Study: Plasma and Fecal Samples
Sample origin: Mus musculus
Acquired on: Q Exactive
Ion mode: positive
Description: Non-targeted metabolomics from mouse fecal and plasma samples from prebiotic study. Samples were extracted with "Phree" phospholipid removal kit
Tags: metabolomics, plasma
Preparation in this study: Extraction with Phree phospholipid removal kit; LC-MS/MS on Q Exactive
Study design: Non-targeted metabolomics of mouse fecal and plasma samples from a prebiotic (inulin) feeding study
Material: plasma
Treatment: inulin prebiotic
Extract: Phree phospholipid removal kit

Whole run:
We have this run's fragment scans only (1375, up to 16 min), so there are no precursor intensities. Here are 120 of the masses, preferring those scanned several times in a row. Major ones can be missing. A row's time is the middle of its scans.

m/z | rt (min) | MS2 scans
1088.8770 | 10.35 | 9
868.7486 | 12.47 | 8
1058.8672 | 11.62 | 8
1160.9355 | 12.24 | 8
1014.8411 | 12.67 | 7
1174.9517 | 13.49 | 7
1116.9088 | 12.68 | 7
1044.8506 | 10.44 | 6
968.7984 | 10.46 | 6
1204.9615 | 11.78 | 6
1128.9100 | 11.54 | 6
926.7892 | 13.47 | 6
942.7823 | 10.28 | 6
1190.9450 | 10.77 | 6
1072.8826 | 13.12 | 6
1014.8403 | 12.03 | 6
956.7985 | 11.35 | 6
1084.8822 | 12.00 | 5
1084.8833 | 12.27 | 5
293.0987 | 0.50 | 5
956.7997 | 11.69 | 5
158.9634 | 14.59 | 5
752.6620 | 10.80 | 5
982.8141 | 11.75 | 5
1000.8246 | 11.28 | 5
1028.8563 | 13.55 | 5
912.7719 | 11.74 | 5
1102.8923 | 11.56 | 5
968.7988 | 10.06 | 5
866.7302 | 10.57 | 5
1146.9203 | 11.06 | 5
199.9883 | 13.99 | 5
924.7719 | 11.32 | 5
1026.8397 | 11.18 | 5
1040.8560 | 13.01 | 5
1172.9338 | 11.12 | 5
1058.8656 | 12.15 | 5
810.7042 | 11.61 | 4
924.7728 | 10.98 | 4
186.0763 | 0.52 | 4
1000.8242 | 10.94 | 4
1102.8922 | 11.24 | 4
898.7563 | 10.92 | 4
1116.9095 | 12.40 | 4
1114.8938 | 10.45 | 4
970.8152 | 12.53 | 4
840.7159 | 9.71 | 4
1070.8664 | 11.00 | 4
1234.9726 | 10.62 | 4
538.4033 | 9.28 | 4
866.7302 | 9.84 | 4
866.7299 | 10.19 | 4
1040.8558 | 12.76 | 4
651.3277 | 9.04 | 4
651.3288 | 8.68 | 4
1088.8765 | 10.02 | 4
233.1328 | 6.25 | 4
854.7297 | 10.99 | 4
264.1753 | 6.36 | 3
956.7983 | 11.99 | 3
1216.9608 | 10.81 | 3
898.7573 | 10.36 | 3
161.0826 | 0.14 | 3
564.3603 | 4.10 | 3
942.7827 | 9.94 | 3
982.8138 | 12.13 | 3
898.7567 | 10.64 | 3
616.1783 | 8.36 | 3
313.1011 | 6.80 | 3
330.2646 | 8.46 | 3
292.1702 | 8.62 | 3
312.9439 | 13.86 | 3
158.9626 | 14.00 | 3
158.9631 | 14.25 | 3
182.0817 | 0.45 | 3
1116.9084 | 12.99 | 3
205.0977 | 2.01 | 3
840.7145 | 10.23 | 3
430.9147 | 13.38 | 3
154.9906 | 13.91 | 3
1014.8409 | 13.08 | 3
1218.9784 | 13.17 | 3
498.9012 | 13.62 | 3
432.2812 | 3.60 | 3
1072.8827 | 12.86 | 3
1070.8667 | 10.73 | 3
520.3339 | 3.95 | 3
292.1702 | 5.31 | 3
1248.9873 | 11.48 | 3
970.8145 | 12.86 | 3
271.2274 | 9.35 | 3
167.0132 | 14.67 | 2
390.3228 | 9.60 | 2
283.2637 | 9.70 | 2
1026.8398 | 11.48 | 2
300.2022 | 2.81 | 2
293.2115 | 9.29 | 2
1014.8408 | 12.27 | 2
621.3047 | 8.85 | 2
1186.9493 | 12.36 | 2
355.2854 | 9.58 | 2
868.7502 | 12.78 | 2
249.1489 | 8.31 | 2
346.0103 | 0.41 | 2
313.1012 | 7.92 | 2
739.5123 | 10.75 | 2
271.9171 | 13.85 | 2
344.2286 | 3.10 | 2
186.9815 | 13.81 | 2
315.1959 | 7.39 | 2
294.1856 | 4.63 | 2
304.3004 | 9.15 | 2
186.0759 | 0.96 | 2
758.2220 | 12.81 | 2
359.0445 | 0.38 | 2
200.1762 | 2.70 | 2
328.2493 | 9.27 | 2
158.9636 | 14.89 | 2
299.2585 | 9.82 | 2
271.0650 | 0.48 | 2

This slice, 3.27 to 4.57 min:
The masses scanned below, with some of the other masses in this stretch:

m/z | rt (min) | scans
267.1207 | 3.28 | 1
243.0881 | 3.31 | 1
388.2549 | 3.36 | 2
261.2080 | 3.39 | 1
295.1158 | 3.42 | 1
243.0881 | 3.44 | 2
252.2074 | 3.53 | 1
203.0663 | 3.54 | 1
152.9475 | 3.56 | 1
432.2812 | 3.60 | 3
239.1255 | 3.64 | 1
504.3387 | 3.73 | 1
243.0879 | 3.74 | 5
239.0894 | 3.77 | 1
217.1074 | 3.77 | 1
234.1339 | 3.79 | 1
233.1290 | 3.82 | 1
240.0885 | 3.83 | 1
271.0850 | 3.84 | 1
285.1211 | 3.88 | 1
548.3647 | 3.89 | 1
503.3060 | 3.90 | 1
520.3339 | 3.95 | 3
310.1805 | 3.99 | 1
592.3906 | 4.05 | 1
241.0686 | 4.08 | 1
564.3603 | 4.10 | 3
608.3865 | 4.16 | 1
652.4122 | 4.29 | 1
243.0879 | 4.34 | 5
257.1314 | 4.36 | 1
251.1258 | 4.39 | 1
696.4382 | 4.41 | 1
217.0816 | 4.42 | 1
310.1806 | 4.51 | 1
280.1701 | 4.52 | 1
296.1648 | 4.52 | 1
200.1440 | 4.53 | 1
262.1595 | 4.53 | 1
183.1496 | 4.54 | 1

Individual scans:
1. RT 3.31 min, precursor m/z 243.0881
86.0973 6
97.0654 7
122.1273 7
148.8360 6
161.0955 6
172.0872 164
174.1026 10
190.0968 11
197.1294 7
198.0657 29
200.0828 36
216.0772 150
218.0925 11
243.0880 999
[M+H]+, C12H10N4O2, Oc1nc(O)nc2nc3cc(C)c(C)cc3nc12, lumichrome [level 2]. Class: Pteridines and derivatives.
Assigned peaks:
172.0872 C10H10N3+ (C2HNO2 lost)
200.0828 C11H10N3O+ (HNCO lost)
216.0772 C11H10N3O2+ (HCN lost)
243.0880 precursor

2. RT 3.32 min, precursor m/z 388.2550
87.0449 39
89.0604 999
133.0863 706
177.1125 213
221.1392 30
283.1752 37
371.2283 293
Best structure, with high confidence: Octaethylene glycol, OCCOCCOCCOCCOCCOCCOCCOCCO (C16H34O9, [M+NH4]+). Likely class: Organooxygen compounds.
Ranked candidates for C16H34O9 [M+NH4]+:
Octaethylene glycol, OCCOCCOCCOCCOCCOCCOCCOCCO: 91%
not listed: 9%
Assigned peaks:
89.0604 C4H9O2+ (piece *CCOCCO)
133.0863 C6H13O3+ (piece *CCOCCOCCO)
177.1125 C8H17O4+ (piece *CCOCCOCCOCCO)
371.2283 C16H35O9+ (NH3 lost)

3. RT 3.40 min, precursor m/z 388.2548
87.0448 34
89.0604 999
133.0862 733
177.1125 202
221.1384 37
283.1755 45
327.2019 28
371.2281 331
Best structure, with high confidence: Octaethylene glycol, OCCOCCOCCOCCOCCOCCOCCOCCO (C16H34O9, [M+NH4]+). Likely class: Organooxygen compounds.
Ranked candidates for C16H34O9 [M+NH4]+:
Octaethylene glycol, OCCOCCOCCOCCOCCOCCOCCOCCO: 92%
not listed: 8%
Assigned peaks:
89.0604 C4H9O2+ (piece *CCOCCO)
133.0862 C6H13O3+ (piece *CCOCCOCCO)
177.1125 C8H17O4+ (piece *CCOCCOCCOCCO)
283.1755 C12H27O7+ (piece *OCCOCCOCCOCCOCCOCCO)
371.2281 C16H35O9+ (NH3 lost)

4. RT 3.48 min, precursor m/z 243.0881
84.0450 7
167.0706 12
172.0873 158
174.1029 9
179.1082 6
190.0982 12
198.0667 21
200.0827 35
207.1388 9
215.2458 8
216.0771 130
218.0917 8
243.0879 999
Level 2: lumichrome | C12H10N4O2 | [M+H]+ | Cc1cc2nc3nc(O)nc(O)c3nc2cc1C. Class: Organoheterocyclic compounds / Pteridines and derivatives.
Assigned peaks:
172.0873 C10H10N3+ (C2HNO2 lost)
198.0667 C11H8N3O+ (CH3NO lost)
200.0827 C11H10N3O+ (HNCO lost)
216.0771 C11H10N3O2+ (HCN lost)
243.0879 precursor

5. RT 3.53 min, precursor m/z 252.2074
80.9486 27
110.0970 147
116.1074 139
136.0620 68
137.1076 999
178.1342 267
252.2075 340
Formula C14H25N3O ([M+H]+), rings plus double bonds: 4. No structure assigned.
Assigned peaks:
110.0970 C7H12N+
116.1074 C6H14NO+
137.1076 C8H13N2+
178.1342 C10H16N3+ (C4H10O lost)
252.2075 precursor

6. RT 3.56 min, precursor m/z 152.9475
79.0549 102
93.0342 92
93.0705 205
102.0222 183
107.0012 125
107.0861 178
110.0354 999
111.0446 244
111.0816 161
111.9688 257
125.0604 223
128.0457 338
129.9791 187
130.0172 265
Formula: undetermined. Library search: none.

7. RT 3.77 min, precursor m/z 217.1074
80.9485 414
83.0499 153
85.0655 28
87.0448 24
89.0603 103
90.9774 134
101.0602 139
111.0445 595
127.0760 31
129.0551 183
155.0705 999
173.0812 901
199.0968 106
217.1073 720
Composition C10H17O5+; not identified further.
Assigned peaks:
83.0499 C5H7O+
89.0603 C4H9O2+
101.0602 C5H9O2+
111.0445 C6H7O2+
129.0551 C6H9O3+ (C4H8O2 lost)
155.0705 C8H11O3+ (C2H6O2 lost)
173.0812 C8H13O4+ (C2H4O lost)
199.0968 C10H15O4+ (H2O lost)
217.1073 precursor

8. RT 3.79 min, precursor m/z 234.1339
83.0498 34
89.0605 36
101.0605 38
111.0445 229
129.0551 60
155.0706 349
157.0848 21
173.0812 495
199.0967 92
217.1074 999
Composition C10H20NO5+; not identified further.
Assigned peaks:
111.0445 C6H7O2+
129.0551 C6H9O3+
155.0706 C8H11O3+
173.0812 C8H13O4+ (C2H7NO lost)
199.0967 C10H15O4+ (H2O + NH3 lost)
217.1074 C10H17O5+ (NH3 lost)

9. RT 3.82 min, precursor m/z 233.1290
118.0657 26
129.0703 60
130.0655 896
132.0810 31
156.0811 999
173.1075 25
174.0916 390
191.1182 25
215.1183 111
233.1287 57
Tentatively N-acetyl-l-tryptophanol, CC(=O)NC(CO)Cc1c[nH]c2ccccc12 (C13H16N2O2, [M+H]+). Likely class: Indoles and derivatives.
Ranked candidates for C13H16N2O2 [M+H]+:
N-acetyl-l-tryptophanol, CC(=O)NC(CO)Cc1c[nH]c2ccccc12: 62%
not listed: 38%
Assigned peaks:
129.0703 C10H9+
130.0655 C9H8N+
156.0811 C11H10N+ (C2H7NO2 lost)
174.0916 C11H12NO+ (C2H5NO lost)
215.1183 C13H15N2O+ (H2O lost)
233.1287 precursor

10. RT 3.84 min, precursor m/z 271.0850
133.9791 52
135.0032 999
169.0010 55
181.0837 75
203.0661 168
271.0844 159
Appears at about the same time as scan 9, and together they fit one molecule, C13H16N2O2, as [M+H]+ there and [M+K]+ here. So this ion is probably C13H16KN2O2+.

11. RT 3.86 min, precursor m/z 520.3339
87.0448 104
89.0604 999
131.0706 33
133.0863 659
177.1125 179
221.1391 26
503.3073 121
[M+NH4]+ of undecaethylene glycol (C22H46O12); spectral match. OCCOCCOCCOCCOCCOCCOCCOCCOCCOCCOCCO. Belongs to Organic oxygen compounds > Organooxygen compounds.
Assigned peaks:
87.0448 C4H7O2+
89.0604 C4H9O2+ (piece *CCOCCO)
131.0706 C6H11O3+
133.0863 C6H13O3+ (piece *CCOCCOCCO)
177.1125 C8H17O4+ (piece *CCOCCOCCOCCO)
221.1391 C10H21O5+ (piece *CCOCCOCCOCCOCCO)
503.3073 C22H47O12+ (NH3 lost)

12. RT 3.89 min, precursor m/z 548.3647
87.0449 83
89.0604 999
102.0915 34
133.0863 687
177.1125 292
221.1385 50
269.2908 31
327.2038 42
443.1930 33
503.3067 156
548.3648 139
Likely formula C24H50O12 ([M+NH4]+, ion C24H54NO12+).
Ranked candidates for C24H50O12 [M+NH4]+:
CCOCCOCCOCCOCCOCCOCCOCCOCCOCCOCCOCCO (in silico): 13%
not listed: 87%
Assigned peaks:
87.0449 C4H7O2+
89.0604 C4H9O2+
133.0863 C6H13O3+
177.1125 C8H17O4+
221.1385 C10H21O5+
327.2038 C14H31O8+
503.3067 C22H47O12+ (C2H7N lost)
548.3648 precursor

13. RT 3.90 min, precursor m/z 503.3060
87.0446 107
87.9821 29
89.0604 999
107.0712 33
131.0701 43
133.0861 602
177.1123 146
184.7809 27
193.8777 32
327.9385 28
Elutes with scan 11, and the two masses fit one molecule, C22H46O12, as [M+NH4]+ there and [M+H]+ here. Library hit: undecaethylene glycol; C22H46O12; [M+H]+; OCCOCCOCCOCCOCCOCCOCCOCCOCCOCCOCCO. Belongs to Organic oxygen compounds / Organooxygen compounds.
Assigned peaks:
87.0446 C4H7O2+
89.0604 C4H9O2+ (piece *CCOCCO)
107.0712 C4H11O3+ (piece *OCCOCCO)
131.0701 C6H11O3+
133.0861 C6H13O3+ (piece *CCOCCOCCO)
177.1123 C8H17O4+ (piece *CCOCCOCCOCCO)

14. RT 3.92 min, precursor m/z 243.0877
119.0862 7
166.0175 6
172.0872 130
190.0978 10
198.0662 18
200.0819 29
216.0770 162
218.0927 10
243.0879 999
Level 2: lumichrome | C12H10N4O2 | [M+H]+ | Cc1cc2nc3nc(O)nc(O)c3nc2cc1C. (Organoheterocyclic compounds / Pteridines and derivatives).
Assigned peaks:
172.0872 C10H10N3+ (C2HNO2 lost)
198.0662 C11H8N3O+ (CH3NO lost)
200.0819 C11H10N3O+ (HNCO lost)
216.0770 C11H10N3O2+ (HCN lost)
243.0879 precursor

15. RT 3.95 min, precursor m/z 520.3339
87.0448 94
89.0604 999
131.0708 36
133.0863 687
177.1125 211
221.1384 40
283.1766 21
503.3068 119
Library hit: undecaethylene glycol; C22H46O12; [M+NH4]+; OCCOCCOCCOCCOCCOCCOCCOCCOCCOCCOCCO. Belongs to Organic oxygen compounds / Organooxygen compounds.
Assigned peaks:
87.0448 C4H7O2+
89.0604 C4H9O2+ (piece *CCOCCO)
131.0708 C6H11O3+
133.0863 C6H13O3+ (piece *CCOCCOCCO)
177.1125 C8H17O4+ (piece *CCOCCOCCOCCO)
221.1384 C10H21O5+ (piece *CCOCCOCCOCCOCCO)
503.3068 C22H47O12+ (NH3 lost)

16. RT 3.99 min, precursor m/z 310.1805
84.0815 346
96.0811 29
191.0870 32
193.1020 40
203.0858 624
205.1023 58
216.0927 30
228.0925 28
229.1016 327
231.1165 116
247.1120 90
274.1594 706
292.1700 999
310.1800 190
Composition C20H24NO2+; not identified further.
Assigned peaks:
84.0815 C5H10N+
193.1020 C15H13+
205.1023 C16H13+
229.1016 C18H13+
247.1120 C18H15O+
274.1594 C20H20N+ (2 H2O lost)
292.1700 C20H22NO+ (H2O lost)
310.1800 precursor

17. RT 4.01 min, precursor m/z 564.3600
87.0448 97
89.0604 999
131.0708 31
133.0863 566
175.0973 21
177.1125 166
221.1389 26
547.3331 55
C24H50O13, seen as [M+NH4]+. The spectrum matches dodecaethylene glycol, OCCOCCOCCOCCOCCOCCOCCOCCOCCOCCOCCOCCO (MSI level 2). Class: Organooxygen compounds.
Assigned peaks:
87.0448 C4H7O2+
89.0604 C4H9O2+ (piece *CCOCCO)
131.0708 C6H11O3+
133.0863 C6H13O3+ (piece *CCOCCOCCO)
175.0973 C8H15O4+
177.1125 C8H17O4+ (piece *CCOCCOCCOCCO)
221.1389 C10H21O5+ (piece *CCOCCOCCOCCOCCO)
547.3331 C24H51O13+ (NH3 lost)

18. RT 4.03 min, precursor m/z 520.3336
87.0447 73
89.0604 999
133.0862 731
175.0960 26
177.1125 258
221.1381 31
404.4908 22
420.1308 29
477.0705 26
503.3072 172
undecaethylene glycol, C22H46O12, [M+NH4]+, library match (level 2). SMILES OCCOCCOCCOCCOCCOCCOCCOCCOCCOCCOCCO.
Assigned peaks:
87.0447 C4H7O2+
89.0604 C4H9O2+ (piece *CCOCCO)
133.0862 C6H13O3+ (piece *CCOCCOCCO)
177.1125 C8H17O4+ (piece *CCOCCOCCOCCO)
221.1381 C10H21O5+ (piece *CCOCCOCCOCCOCCO)
503.3072 C22H47O12+ (NH3 lost)

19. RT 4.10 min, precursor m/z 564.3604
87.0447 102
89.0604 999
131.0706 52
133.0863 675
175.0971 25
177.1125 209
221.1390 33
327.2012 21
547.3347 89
dodecaethylene glycol, C24H50O13, [M+NH4]+, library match (level 2). SMILES OCCOCCOCCOCCOCCOCCOCCOCCOCCOCCOCCOCCO.
Assigned peaks:
87.0447 C4H7O2+
89.0604 C4H9O2+ (piece *CCOCCO)
131.0706 C6H11O3+
133.0863 C6H13O3+ (piece *CCOCCOCCO)
175.0971 C8H15O4+
177.1125 C8H17O4+ (piece *CCOCCOCCOCCO)
221.1390 C10H21O5+ (piece *CCOCCOCCOCCOCCO)
547.3347 C24H51O13+ (NH3 lost)

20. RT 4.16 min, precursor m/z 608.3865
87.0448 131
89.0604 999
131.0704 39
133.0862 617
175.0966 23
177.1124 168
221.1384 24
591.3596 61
Tentative: HO-PEG13-OH (C26H54O14, [M+NH4]+), OCCOCCOCCOCCOCCOCCOCCOCCOCCOCCOCCOCCOCCO, or a close isomer.
Assigned peaks:
87.0448 C4H7O2+
89.0604 C4H9O2+
133.0862 C6H13O3+
177.1124 C8H17O4+
221.1384 C10H21O5+

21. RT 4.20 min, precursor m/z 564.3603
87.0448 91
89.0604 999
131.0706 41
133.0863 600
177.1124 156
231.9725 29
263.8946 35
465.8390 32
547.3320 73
C24H50O13, [M+NH4]+: dodecaethylene glycol or an isomer (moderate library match). OCCOCCOCCOCCOCCOCCOCCOCCOCCOCCOCCOCCO.
Assigned peaks:
87.0448 C4H7O2+
89.0604 C4H9O2+
131.0706 C6H11O3+
133.0863 C6H13O3+
177.1124 C8H17O4+
547.3320 C24H51O13+ (NH3 lost)

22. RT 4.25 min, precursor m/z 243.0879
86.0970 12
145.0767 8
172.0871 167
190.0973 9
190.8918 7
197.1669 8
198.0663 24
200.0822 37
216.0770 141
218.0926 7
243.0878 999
[M+H]+, C12H10N4O2, Cc1cc2nc3nc(O)nc(O)c3nc2cc1C, lumichrome [level 2].
Assigned peaks:
172.0871 C10H10N3+ (C2HNO2 lost)
198.0663 C11H8N3O+ (CH3NO lost)
200.0822 C11H10N3O+ (HNCO lost)
216.0770 C11H10N3O2+ (HCN lost)
243.0878 precursor

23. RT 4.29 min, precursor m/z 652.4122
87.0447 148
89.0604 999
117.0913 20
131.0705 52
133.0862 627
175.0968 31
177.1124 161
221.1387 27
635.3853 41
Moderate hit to HO-PEG14-OH, OCCOCCOCCOCCOCCOCCOCCOCCOCCOCCOCCOCCOCCOCCO; C28H58O15 as [M+NH4]+. The formula is firmer than the structure.
Assigned peaks:
87.0447 C4H7O2+
89.0604 C4H9O2+
117.0913 C6H13O2+
131.0705 C6H11O3+
133.0862 C6H13O3+
175.0968 C8H15O4+
177.1124 C8H17O4+
221.1387 C10H21O5+
635.3853 C28H59O15+ (NH3 lost)

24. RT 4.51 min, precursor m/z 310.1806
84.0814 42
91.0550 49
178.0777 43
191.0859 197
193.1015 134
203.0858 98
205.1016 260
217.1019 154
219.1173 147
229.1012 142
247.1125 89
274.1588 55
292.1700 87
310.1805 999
Composition C20H24NO2+; not identified further.
Assigned peaks:
84.0814 C5H10N+
91.0550 C7H7+
178.0777 C14H10+•
191.0859 C15H11+
193.1015 C15H13+
205.1016 C16H13+
217.1019 C17H13+
219.1173 C17H15+ (C3H9NO2 lost)
229.1012 C18H13+
247.1125 C18H15O+
274.1588 C20H20N+ (2 H2O lost)
292.1700 C20H22NO+ (H2O lost)
310.1805 precursor

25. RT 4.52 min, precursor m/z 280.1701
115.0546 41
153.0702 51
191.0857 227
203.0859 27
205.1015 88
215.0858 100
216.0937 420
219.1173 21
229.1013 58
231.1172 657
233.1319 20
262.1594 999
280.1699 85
[M+H]+ of E-10-Hydroxynortriptyline (C19H21NO); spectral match. CNCCC=C1c2ccccc2CC(O)c2ccccc21.
Assigned peaks:
115.0546 C9H7+
153.0702 C12H9+
191.0857 C15H11+ (C4H11NO lost)
203.0859 C16H11+
205.1015 C16H13+ (C3H9NO lost)
216.0937 C17H12+•
219.1173 C17H15+ (C2H7NO lost)
231.1172 C18H15+
262.1594 C19H20N+ (H2O lost)
280.1699 precursor

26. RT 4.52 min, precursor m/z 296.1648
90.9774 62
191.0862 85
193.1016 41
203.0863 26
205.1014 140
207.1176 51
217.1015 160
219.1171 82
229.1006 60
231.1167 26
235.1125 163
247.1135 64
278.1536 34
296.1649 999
Likely formula C19H21NO2 ([M+H]+, ion C19H22NO2+).
Assigned peaks:
191.0862 C15H11+
193.1016 C15H13+
203.0863 C16H11+
205.1014 C16H13+ (C3H9NO2 lost)
207.1176 C16H15+ (C3H7NO2 lost)
217.1015 C17H13+
219.1171 C17H15+ (C2H7NO2 lost)
231.1167 C18H15+
235.1125 C17H15O+ (C2H7NO lost)
247.1135 C18H15O+
296.1649 precursor

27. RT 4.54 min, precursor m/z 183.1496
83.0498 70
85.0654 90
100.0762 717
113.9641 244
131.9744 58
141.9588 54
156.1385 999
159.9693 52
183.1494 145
Likely formula C10H18N2O ([M+H]+, ion C10H19N2O+).
Assigned peaks:
83.0498 C5H7O+
85.0654 C5H9O+ (C5H10N2 lost)
100.0762 C5H10NO+ (C5H9N lost)
156.1385 C9H18NO+ (HCN lost)
183.1494 precursor

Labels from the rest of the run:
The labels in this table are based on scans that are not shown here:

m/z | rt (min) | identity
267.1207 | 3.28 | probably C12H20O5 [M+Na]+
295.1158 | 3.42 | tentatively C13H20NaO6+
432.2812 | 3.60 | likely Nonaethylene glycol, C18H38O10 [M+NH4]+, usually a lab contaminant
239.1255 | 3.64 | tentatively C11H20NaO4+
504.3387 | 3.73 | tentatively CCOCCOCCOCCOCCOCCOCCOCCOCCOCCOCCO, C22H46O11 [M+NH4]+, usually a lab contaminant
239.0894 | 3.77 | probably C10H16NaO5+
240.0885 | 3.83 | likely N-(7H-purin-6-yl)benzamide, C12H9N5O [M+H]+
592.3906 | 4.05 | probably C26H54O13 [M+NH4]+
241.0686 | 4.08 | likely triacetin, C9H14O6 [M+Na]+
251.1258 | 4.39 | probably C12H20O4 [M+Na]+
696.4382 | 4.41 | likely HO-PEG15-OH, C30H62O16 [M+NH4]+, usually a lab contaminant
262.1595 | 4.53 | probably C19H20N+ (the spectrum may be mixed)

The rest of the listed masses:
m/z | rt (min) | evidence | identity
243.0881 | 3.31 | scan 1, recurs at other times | putatively lumichrome, C12H10N4O2 [M+H]+ (perhaps background, or a peak's tail)
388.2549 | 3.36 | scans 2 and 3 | Octaethylene glycol, C16H34O9 [M+NH4]+, usually a lab contaminant
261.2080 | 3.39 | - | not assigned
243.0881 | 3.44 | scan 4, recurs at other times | putatively lumichrome, C12H10N4O2 [M+H]+ (perhaps background, or a peak's tail)
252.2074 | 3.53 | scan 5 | probably C14H25N3O [M+H]+
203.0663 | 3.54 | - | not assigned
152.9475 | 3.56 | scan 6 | not assigned
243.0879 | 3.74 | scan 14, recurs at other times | putatively lumichrome, C12H10N4O2 [M+H]+ (perhaps background, or a peak's tail)
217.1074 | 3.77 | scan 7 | C10H17O5+
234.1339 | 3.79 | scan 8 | C10H20NO5+
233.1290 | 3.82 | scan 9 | tentatively N-acetyl-l-tryptophanol, C13H16N2O2 [M+H]+
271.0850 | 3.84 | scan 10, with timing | probably [M+K]+ of the molecule that gives 233.1290 (tentatively N-acetyl-l-tryptophanol)
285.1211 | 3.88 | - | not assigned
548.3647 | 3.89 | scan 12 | probably C24H50O12 [M+NH4]+
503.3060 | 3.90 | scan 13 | putatively undecaethylene glycol, C22H46O12 [M+H]+, usually a lab contaminant
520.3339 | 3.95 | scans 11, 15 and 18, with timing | probably [M+NH4]+ of the molecule that gives 503.3060 (putatively undecaethylene glycol), usually a lab contaminant
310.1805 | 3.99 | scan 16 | C20H24NO2+
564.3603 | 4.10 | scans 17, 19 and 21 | putatively dodecaethylene glycol, C24H50O13 [M+NH4]+, usually a lab contaminant
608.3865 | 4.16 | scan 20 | tentatively HO-PEG13-OH or an isomer, C26H54O14 [M+NH4]+, usually a lab contaminant
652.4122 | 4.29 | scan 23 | tentatively HO-PEG14-OH or an isomer, C28H58O15 [M+NH4]+, usually a lab contaminant
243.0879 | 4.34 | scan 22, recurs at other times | putatively lumichrome, C12H10N4O2 [M+H]+ (perhaps background, or a peak's tail)
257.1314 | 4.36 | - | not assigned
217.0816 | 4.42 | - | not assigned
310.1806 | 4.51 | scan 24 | C20H24NO2+
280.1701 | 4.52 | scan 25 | putatively E-10-Hydroxynortriptyline, C19H21NO [M+H]+
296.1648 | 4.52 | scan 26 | probably C19H21NO2 [M+H]+
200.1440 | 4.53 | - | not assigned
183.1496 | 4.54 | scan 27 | probably C10H18N2O [M+H]+

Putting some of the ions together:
- At 3.82 min, 2 masses probably come from one molecule, tentatively N-acetyl-l-tryptophanol (C13H16N2O2): 233.1290 [M+H]+ and 271.0850 [M+K]+.
- At 3.90 min, 2 masses probably come from one molecule, putatively undecaethylene glycol (C22H46O12), usually a lab contaminant: 503.3060 [M+H]+ and 520.3339 [M+NH4]+.